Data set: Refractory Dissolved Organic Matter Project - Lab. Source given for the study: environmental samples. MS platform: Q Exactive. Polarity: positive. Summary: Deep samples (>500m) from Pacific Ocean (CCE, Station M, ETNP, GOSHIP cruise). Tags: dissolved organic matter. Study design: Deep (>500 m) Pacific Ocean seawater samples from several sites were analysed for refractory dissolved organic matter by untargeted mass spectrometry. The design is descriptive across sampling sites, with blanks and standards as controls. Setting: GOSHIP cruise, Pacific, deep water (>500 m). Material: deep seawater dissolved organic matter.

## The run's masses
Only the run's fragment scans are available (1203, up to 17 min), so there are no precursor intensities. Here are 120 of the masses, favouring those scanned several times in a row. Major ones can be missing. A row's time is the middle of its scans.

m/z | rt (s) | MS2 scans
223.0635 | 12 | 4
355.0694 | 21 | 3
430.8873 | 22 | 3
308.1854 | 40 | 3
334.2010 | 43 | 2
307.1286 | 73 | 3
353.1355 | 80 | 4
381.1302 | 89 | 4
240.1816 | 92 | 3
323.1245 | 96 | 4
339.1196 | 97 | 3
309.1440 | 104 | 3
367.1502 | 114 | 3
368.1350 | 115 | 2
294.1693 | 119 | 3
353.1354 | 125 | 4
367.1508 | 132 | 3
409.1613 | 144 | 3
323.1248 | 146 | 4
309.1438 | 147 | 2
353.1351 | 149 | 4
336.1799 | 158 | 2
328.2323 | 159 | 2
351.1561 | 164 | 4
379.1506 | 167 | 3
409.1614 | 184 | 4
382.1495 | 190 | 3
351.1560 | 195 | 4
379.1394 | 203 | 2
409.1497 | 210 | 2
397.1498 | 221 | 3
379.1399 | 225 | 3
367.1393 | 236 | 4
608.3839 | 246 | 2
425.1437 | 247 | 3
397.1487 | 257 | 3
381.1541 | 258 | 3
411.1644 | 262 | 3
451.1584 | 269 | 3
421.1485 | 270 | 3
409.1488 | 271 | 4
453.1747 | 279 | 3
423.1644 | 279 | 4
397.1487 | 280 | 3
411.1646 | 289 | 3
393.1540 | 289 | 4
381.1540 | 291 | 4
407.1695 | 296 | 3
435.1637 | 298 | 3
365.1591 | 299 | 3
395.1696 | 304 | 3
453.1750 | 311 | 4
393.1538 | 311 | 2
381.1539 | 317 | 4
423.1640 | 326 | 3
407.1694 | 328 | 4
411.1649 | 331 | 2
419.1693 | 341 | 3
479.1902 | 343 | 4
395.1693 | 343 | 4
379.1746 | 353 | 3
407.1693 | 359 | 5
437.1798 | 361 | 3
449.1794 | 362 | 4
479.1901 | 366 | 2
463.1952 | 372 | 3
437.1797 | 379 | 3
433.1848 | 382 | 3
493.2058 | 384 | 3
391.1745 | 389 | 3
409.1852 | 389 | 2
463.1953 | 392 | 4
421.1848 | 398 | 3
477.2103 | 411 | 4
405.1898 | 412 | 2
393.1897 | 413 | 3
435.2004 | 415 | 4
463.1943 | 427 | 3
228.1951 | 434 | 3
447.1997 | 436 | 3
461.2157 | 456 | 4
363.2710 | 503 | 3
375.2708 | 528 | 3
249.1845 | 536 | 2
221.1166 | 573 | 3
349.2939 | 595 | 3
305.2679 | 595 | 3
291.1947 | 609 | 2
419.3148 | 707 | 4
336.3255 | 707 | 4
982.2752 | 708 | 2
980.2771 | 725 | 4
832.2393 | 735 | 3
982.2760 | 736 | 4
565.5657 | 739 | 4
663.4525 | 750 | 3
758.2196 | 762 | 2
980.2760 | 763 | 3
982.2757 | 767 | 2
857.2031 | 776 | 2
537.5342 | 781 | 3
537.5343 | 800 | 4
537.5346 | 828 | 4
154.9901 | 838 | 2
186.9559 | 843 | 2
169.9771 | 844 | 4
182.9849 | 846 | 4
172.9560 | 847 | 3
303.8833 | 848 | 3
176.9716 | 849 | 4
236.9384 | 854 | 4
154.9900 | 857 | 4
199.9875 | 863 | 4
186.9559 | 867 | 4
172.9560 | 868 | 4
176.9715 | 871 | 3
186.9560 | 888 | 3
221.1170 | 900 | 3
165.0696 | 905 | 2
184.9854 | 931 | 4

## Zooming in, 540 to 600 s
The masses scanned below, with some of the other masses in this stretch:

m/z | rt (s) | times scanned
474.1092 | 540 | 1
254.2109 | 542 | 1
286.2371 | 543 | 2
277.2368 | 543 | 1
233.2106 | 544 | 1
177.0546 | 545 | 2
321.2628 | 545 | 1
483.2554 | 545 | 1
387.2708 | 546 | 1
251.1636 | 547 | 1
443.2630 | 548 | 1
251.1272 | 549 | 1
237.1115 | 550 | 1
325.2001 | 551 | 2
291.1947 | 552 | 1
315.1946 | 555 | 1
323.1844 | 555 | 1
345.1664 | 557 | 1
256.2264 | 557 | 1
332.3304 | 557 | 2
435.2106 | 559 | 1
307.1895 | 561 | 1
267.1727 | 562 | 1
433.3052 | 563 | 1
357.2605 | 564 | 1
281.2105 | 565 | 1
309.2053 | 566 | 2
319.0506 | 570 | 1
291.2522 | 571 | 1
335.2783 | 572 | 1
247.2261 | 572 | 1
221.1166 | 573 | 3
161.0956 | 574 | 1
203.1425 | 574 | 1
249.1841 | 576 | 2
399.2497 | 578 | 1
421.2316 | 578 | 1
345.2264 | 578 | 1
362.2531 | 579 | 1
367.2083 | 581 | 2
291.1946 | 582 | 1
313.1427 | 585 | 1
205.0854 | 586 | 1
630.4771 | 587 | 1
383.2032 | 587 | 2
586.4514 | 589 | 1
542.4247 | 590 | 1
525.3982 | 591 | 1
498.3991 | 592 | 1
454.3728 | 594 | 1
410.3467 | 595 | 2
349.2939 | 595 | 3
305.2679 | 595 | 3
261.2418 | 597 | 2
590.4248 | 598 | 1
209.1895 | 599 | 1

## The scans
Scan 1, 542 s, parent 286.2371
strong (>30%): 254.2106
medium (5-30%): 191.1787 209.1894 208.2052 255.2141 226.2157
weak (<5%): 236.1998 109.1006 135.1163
C16H32NO3+; most likely C16H31NO3 as [M+H]+. No structure assigned.
Assigned peaks: 254.2106 C15H28NO2+ (loss of CH4O) | 236.1998 C15H26NO+ | 226.2157 C14H28NO+ (loss of C2H4O2) | 209.1894 C14H25O+ (loss of C2H7NO2) | 208.2052 C14H26N+ (loss of C2H6O3) | 191.1787 C14H23+ | 135.1163 C10H15+ | 109.1006 C8H13+

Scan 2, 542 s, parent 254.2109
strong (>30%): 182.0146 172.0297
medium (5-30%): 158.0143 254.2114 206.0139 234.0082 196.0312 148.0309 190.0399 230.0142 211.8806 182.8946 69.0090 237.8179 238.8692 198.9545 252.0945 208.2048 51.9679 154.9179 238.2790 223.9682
The ion is C15H28NO2+. This scan alone may not settle the call.

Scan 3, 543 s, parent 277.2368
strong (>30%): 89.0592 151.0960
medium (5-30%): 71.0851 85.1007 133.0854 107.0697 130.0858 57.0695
[M+H]+ of C15H32O4, probably 2-[2-(2-nonoxyethoxy)ethoxy]ethanol, CCCCCCCCCOCCOCCOCCO. Likely class: Organooxygen compounds.
Assigned peaks: 151.0960 C6H15O4+ (piece *OCCOCCOCCO) | 107.0697 C4H11O3+ (piece *OCCOCCO) | 85.1007 C6H13+ (piece *CCCCCC) | 71.0851 C5H11+ (piece *CCCCC) | 57.0695 C4H9+ (piece *CCCC)
Ranked candidates for C15H32O4 [M+H]+: 2-[2-(2-nonoxyethoxy)ethoxy]ethanol, CCCCCCCCCOCCOCCOCCO 72% | 2-[2-[2-(2-methyloctoxy)ethoxy]ethoxy]ethanol, CCCCCCC(C)COCCOCCOCCO 3% | none of these 25%

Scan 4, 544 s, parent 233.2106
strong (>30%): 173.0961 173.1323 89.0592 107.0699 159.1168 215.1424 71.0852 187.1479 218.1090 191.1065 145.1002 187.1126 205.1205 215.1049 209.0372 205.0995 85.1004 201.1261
Ion formula probably C13H29O3+.

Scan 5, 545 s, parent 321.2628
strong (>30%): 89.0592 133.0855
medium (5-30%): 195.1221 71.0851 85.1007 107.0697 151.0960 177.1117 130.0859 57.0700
C17H37O5+; most likely C17H36O5 as [M+H]+. No structure assigned. Likely class: Organooxygen compounds.
Assigned peaks: 195.1221 C8H19O5+ | 151.0960 C6H15O4+ | 107.0697 C4H11O3+ | 85.1007 C6H13+ | 71.0851 C5H11+ | 57.0700 C4H9+
Ranked candidates for C17H36O5 [M+H]+: 2-[2-[2-(2-nonoxyethoxy)ethoxy]ethoxy]ethanol, CCCCCCCCCOCCOCCOCCOCCO 49% | 2-[2-[2-[2-(7-methyloctoxy)ethoxy]ethoxy]ethoxy]ethanol, CC(C)CCCCCCOCCOCCOCCOCCO 4% | 2-[2-[2-[2-(2-methyloctoxy)ethoxy]ethoxy]ethoxy]ethanol, CCCCCCC(C)COCCOCCOCCOCCO 4% | 2-[2-[2-[2-(3-methyloctoxy)ethoxy]ethoxy]ethoxy]ethanol, CCCCCC(C)CCOCCOCCOCCOCCO 4% | 2-[2-[2-[2-(6-methyloctoxy)ethoxy]ethoxy]ethoxy]ethanol, CCC(C)CCCCCOCCOCCOCCOCCO 3% | none of these 36%

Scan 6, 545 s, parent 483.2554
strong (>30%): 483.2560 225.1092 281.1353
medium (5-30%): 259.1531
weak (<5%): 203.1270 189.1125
C23H40NaO9+; most likely C23H40O9 as [M+Na]+. No structure assigned. Likely class: Glycerolipids.
Assigned peaks: 483.2560 precursor | 281.1353 C13H22NaO5+ | 259.1531 C13H23O5+ | 225.1092 C10H18NaO4+ | 203.1270 C10H19O4+

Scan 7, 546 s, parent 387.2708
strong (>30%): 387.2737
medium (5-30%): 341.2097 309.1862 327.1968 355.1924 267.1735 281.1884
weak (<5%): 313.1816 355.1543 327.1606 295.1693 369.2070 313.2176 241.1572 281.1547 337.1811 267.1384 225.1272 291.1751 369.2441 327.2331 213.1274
No formula scored well. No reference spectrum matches.

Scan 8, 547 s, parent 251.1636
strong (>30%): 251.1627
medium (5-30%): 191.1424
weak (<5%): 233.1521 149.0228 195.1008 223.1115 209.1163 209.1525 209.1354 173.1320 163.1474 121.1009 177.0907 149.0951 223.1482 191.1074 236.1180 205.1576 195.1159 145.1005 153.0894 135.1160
C15H23O3+; most likely C15H22O3 as [M+H]+. No structure assigned.
Assigned peaks: 251.1627 precursor | 233.1521 C15H21O2+ (loss of H2O) | 209.1525 C13H21O2+ (loss of C2H2O) | 209.1163 C12H17O3+ (loss of C3H6) | 205.1576 C14H21O+ (loss of CH2O2) | 195.1008 C11H15O3+ (loss of C4H8) | 191.1424 C13H19O+ (loss of C2H4O2) | 177.0907 C11H13O2+ (loss of C4H10O) | 173.1320 C13H17+ (loss of C2H6O3) | 163.1474 C12H19+ (loss of C3H4O3) | 153.0894 C9H13O2+ (loss of C6H10O) | 149.0951 C10H13O+ | 145.1005 C11H13+ | 135.1160 C10H15+ | 121.1009 C9H13+

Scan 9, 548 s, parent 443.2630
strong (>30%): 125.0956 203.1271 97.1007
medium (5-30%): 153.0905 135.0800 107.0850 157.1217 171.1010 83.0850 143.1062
C23H39O8+; most likely C23H38O8 as [M+H]+. No structure assigned.
Assigned peaks: 203.1271 C10H19O4+ | 171.1010 C9H15O3+ | 157.1217 C9H17O2+ | 153.0905 C9H13O2+ | 143.1062 C8H15O2+ | 135.0800 C9H11O+ | 125.0956 C8H13O+ | 107.0850 C8H11+ | 97.1007 C7H13+ | 83.0850 C6H11+

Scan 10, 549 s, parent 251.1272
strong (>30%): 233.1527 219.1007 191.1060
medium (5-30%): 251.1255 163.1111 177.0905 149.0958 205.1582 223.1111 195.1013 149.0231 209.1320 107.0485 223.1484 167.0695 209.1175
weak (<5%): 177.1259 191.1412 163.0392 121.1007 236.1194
Ion formula probably C14H19O4+.
Assigned peaks: 251.1255 precursor | 219.1007 C13H15O3+ (loss of CH4O) | 195.1013 C11H15O3+ (loss of C3H4O) | 191.1060 C12H15O2+ (loss of C2H4O2) | 177.1259 C12H17O+ (loss of C2H2O3) | 177.0905 C11H13O2+ (loss of C3H6O2) | 167.0695 C9H11O3+ (loss of C5H8O) | 163.1111 C11H15O+ (loss of C3H4O3) | 163.0392 C9H7O3+ (loss of C5H12O) | 149.0958 C10H13O+ | 149.0231 C8H5O3+ | 121.1007 C9H13+ | 107.0485 C7H7O+

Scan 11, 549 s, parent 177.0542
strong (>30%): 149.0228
Likely Monoethyl phthalate, CCOC(=O)c1ccccc1C(=O)O or a close isomer (C10H10O4, [M+H-H2O]+).
Assigned peaks: 149.0228 C8H5O3+ (loss of C2H4)
Ranked candidates for C10H10O4 [M+H-H2O]+: Monoethyl phthalate, CCOC(=O)c1ccccc1C(=O)O 32% | none of these 68%

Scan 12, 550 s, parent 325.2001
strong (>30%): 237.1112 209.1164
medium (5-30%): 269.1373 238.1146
C18H29O5+; most likely C18H28O5 as [M+H]+. No structure assigned.
Assigned peaks: 269.1373 C14H21O5+ (loss of C4H8) | 237.1112 C13H17O4+ (loss of C5H12O) | 209.1164 C12H17O3+

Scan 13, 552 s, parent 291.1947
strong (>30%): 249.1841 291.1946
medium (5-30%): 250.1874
The ion is C18H27O3+. This scan alone may not settle the call.
Assigned peaks: 291.1946 precursor | 249.1841 C16H25O2+ (loss of C2H2O)

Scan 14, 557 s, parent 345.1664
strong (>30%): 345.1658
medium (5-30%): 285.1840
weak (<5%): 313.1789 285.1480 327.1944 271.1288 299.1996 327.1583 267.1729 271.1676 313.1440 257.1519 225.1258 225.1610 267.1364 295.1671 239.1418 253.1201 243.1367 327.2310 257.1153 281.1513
Ion formula probably C18H26NaO5+. This scan alone may not settle the call.
Assigned peaks: 345.1658 precursor | 285.1480 C18H21O3+ | 271.1676 C18H23O2+ | 271.1288 C15H20NaO3+ (loss of C3H6O2) | 267.1364 C18H19O2+ | 257.1519 C17H21O2+ | 257.1153 C16H17O3+ | 243.1367 C16H19O2+ | 239.1418 C17H19O+ | 225.1258 C16H17O+
Ranked candidates for C18H26O5 [M+Na]+: Zeranol, CC1CCCC(O)CCCCCc2cc(O)cc(O)c2C(=O)O1 18% | none of these 82%

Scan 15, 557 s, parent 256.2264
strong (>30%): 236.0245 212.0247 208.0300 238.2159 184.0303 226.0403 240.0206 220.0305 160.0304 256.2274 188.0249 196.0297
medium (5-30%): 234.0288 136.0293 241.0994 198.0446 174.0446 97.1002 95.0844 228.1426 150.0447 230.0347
The ion is C15H30NO2+. This scan alone may not settle the call.

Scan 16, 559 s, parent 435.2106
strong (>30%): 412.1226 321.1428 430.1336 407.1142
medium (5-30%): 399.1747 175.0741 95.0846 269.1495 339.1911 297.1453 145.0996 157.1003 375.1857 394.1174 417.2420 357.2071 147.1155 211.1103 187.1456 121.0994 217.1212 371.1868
The ion is C18H37NaO8P+. This scan alone may not settle the call.

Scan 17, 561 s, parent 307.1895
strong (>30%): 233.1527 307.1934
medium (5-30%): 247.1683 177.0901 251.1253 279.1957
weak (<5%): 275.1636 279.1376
Ion formula probably C18H27O4+.
Assigned peaks: 275.1636 C17H23O3+ (loss of CH4O) | 247.1683 C16H23O2+ (loss of C2H4O2) | 233.1527 C15H21O2+ (loss of C3H6O2) | 177.0901 C11H13O2+
Ranked candidates for C18H26O4 [M+H]+: methyl 3-(3,5-ditert-butyl-4-hydroxyphenyl)-3-oxopropanoate, COC(=O)CC(=O)c1cc(C(C)(C)C)c(O)c(C(C)(C)C)c1 10% | none of these 90%

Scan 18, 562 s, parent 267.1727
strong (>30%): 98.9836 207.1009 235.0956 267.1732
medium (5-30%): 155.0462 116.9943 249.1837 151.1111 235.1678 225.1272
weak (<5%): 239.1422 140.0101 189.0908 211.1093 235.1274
Tentatively Tributyl phosphate, CCCCOP(=O)(OCCCC)OCCCC (C12H27O4P, [M+H]+). Likely class: Organic phosphoric acids and derivatives.
Assigned peaks: 267.1732 precursor | 211.1093 C8H20O4P+ (loss of C4H8) | 155.0462 C4H12O4P+ | 151.1111 C10H15O+ | 98.9836 H4O4P+
Ranked candidates for C12H27O4P [M+H]+: Tributyl phosphate, CCCCOP(=O)(OCCCC)OCCCC 60% | Triisobutyl phosphate, CC(C)COP(=O)(OCC(C)C)OCC(C)C 8% | none of these 32%

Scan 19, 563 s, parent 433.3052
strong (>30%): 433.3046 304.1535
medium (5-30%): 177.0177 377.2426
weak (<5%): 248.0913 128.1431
C25H41N2O4+; most likely C25H40N2O4 as [M+H]+. No structure assigned. Likely class: Benzene and substituted derivatives.
Assigned peaks: 433.3046 precursor | 377.2426 C21H33N2O4+ (loss of C4H8) | 304.1535 C17H22NO4+ | 248.0913 C13H14NO4+ | 177.0177 C9H5O4+ | 128.1431 C8H18N+
Ranked candidates for C25H40N2O4 [M+H]+: CCCCN(CCCC)C(=O)c1cc(C(=O)O)cc(C(=O)N(CCCC)CCCC)c1 (in silico) 16% | none of these 84%

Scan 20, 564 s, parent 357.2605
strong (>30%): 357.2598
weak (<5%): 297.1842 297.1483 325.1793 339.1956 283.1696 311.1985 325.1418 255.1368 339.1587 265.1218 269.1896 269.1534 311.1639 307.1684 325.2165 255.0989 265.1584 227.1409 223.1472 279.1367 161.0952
The ion is C18H38NaO5+. Another ion of the same compound would help confirm this.

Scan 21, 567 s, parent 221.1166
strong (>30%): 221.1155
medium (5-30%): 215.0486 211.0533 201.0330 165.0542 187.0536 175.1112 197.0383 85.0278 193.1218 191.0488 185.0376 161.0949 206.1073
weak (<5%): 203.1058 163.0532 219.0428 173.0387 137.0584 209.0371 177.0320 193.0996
The ion is C13H17O3+. This scan alone may not settle the call.

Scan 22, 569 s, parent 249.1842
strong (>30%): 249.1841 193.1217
C16H25O2+; most likely C16H24O2 as [M+H]+. No structure assigned.
Assigned peaks: 249.1841 precursor | 193.1217 C12H17O2+ (loss of C4H8)
Ranked candidates for C16H24O2 [M+H]+: 3',5'-Bis(tert-butyl)-4'-hydroxyacetophenone, CC(=O)c1cc(C(C)(C)C)c(O)c(C(C)(C)C)c1 33% | none of these 67%

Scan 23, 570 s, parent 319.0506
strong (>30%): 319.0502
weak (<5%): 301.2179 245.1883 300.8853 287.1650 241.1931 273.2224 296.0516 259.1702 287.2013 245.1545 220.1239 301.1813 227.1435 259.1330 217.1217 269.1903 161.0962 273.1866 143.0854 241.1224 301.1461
No formula scored well. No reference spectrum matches.

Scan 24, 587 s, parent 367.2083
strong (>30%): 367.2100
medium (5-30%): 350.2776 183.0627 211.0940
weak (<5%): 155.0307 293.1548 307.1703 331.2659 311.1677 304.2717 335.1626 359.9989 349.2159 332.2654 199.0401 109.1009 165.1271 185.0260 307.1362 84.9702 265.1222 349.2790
Fragments with one fitting formula: 165.1271 C11H17O+, 109.1009 C8H13+. No formula scored well. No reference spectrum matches.

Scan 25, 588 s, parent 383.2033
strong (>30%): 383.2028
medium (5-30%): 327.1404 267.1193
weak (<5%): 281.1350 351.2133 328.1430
[M+Na]+ of C18H32O7; a weak lead is Tributyl citrate, CCCCOC(=O)CC(O)(CC(=O)OCCCC)C(=O)OCCCC or something close to it. Likely class: Carboxylic acids and derivatives.
Assigned peaks: 383.2028 precursor | 327.1404 C14H24NaO7+ (loss of C4H8) | 281.1350 C13H22NaO5+ | 267.1193 C12H20NaO5+
Ranked candidates for C18H32O7 [M+Na]+: Tributyl citrate, CCCCOC(=O)CC(O)(CC(=O)OCCCC)C(=O)OCCCC 32% | C#CCOCCOCCOCCOCCOCCC(=O)OC(C)(C)C 7% | tributan-2-yl 2-hydroxypropane-1,2,3-tricarboxylate, CCC(C)OC(=O)CC(O)(CC(=O)OC(C)CC)C(=O)OC(C)CC 4% | none of these 57%

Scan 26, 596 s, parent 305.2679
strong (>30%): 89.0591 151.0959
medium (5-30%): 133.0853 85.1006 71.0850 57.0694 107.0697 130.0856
Likely 2-[2-(2-undecoxyethoxy)ethoxy]ethanol, CCCCCCCCCCCOCCOCCOCCO or a close isomer (C17H36O4, [M+H]+). Likely class: Organooxygen compounds.
Assigned peaks: 151.0959 C6H15O4+ | 107.0697 C4H11O3+ | 85.1006 C6H13+ | 71.0850 C5H11+ | 57.0694 C4H9+

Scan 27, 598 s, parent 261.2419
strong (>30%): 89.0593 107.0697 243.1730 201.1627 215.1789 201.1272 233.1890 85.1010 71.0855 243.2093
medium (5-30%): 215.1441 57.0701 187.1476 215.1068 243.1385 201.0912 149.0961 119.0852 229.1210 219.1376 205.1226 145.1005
The ion is C15H33O3+. This scan alone may not settle the call.

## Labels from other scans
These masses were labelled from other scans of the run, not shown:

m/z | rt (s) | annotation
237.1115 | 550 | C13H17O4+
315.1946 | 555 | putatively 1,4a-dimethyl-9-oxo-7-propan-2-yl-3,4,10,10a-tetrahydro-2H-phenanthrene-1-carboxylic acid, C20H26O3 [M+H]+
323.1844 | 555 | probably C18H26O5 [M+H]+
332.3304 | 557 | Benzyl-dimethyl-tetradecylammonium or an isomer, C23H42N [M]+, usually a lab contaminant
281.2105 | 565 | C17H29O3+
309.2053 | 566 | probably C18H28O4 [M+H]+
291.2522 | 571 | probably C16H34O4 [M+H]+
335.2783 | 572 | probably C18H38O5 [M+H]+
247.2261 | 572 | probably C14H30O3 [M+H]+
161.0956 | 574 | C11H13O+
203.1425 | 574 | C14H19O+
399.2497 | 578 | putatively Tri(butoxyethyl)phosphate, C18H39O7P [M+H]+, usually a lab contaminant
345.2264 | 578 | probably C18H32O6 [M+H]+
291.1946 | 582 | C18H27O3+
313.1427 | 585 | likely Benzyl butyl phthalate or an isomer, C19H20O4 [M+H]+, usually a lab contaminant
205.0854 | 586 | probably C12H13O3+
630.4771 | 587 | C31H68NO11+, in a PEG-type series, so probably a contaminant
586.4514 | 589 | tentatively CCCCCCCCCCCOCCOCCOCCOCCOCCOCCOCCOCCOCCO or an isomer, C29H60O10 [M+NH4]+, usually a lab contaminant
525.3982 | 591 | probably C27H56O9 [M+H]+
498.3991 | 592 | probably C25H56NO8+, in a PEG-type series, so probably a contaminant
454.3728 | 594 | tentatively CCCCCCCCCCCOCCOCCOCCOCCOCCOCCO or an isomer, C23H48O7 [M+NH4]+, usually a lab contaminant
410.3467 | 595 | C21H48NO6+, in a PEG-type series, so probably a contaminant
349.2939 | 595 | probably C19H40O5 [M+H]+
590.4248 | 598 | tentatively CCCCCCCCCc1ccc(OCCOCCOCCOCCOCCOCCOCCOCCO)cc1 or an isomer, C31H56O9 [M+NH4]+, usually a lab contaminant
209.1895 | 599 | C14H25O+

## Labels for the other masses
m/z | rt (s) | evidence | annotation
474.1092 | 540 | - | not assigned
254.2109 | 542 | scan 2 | probably C15H28NO2+
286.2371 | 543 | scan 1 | probably C16H31NO3 [M+H]+
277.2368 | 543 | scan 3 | likely 2-[2-(2-nonoxyethoxy)ethoxy]ethanol, C15H32O4 [M+H]+, usually a lab contaminant
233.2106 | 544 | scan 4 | tentatively C13H29O3+
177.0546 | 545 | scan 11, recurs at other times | likely Monoethyl phthalate or an isomer, C10H10O4 [M+H-H2O]+, usually a lab contaminant (perhaps background, or a peak's tail)
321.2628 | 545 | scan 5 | probably C17H36O5 [M+H]+
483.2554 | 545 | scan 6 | probably C23H40O9 [M+Na]+
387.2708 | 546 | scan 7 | not assigned
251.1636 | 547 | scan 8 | probably C15H22O3 [M+H]+
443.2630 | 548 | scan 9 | probably C23H38O8 [M+H]+
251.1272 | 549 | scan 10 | tentatively C14H19O4+
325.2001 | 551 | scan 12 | probably C18H28O5 [M+H]+
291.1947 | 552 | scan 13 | probably C18H27O3+
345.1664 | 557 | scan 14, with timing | probably [M+Na]+ of the molecule that gives 323.1844 (C18H26O5)
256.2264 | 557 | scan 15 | probably C15H30NO2+
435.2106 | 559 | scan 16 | probably C18H37NaO8P+
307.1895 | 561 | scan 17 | tentatively C18H27O4+
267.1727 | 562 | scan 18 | tentatively Tributyl phosphate, C12H27O4P [M+H]+, usually a lab contaminant
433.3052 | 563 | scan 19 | probably C25H40N2O4 [M+H]+
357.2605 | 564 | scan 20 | probably C18H38NaO5+
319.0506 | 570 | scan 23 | not assigned
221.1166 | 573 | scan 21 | probably C13H17O3+
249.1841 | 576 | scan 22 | probably C16H24O2 [M+H]+
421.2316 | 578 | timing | probably [M+Na]+ of the molecule that gives 399.2497 (putatively Tri(butoxyethyl)phosphate), usually a lab contaminant
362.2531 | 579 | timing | probably [M+NH4]+ of the molecule that gives 345.2264 (C18H32O6)
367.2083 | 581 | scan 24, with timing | probably [M+Na]+ of the molecule that gives 345.2264 (C18H32O6)
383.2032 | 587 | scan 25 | tentatively Tributyl citrate or an isomer, C18H32O7 [M+Na]+, usually a lab contaminant
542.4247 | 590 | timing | probably [M+NH4]+ of the molecule that gives 525.3982 (C27H56O9)
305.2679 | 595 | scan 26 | likely 2-[2-(2-undecoxyethoxy)ethoxy]ethanol or an isomer, C17H36O4 [M+H]+, usually a lab contaminant
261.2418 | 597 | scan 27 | probably C15H33O3+

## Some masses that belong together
- At 555 s, 2 masses probably come from one molecule, C18H26O5: 323.1844 [M+H]+ and 345.1664 [M+Na]+.
- At 578 s, 2 masses probably come from one molecule, putatively Tri(butoxyethyl)phosphate (C18H39O7P), usually a lab contaminant: 399.2497 [M+H]+ and 421.2316 [M+Na]+.
- At 578 s, 3 masses probably come from one molecule, C18H32O6: 345.2264 [M+H]+, 367.2083 [M+Na]+ and 362.2531 [M+NH4]+.
- At 591 s, 2 masses probably come from one molecule, C27H56O9: 525.3982 [M+H]+ and 542.4247 [M+NH4]+.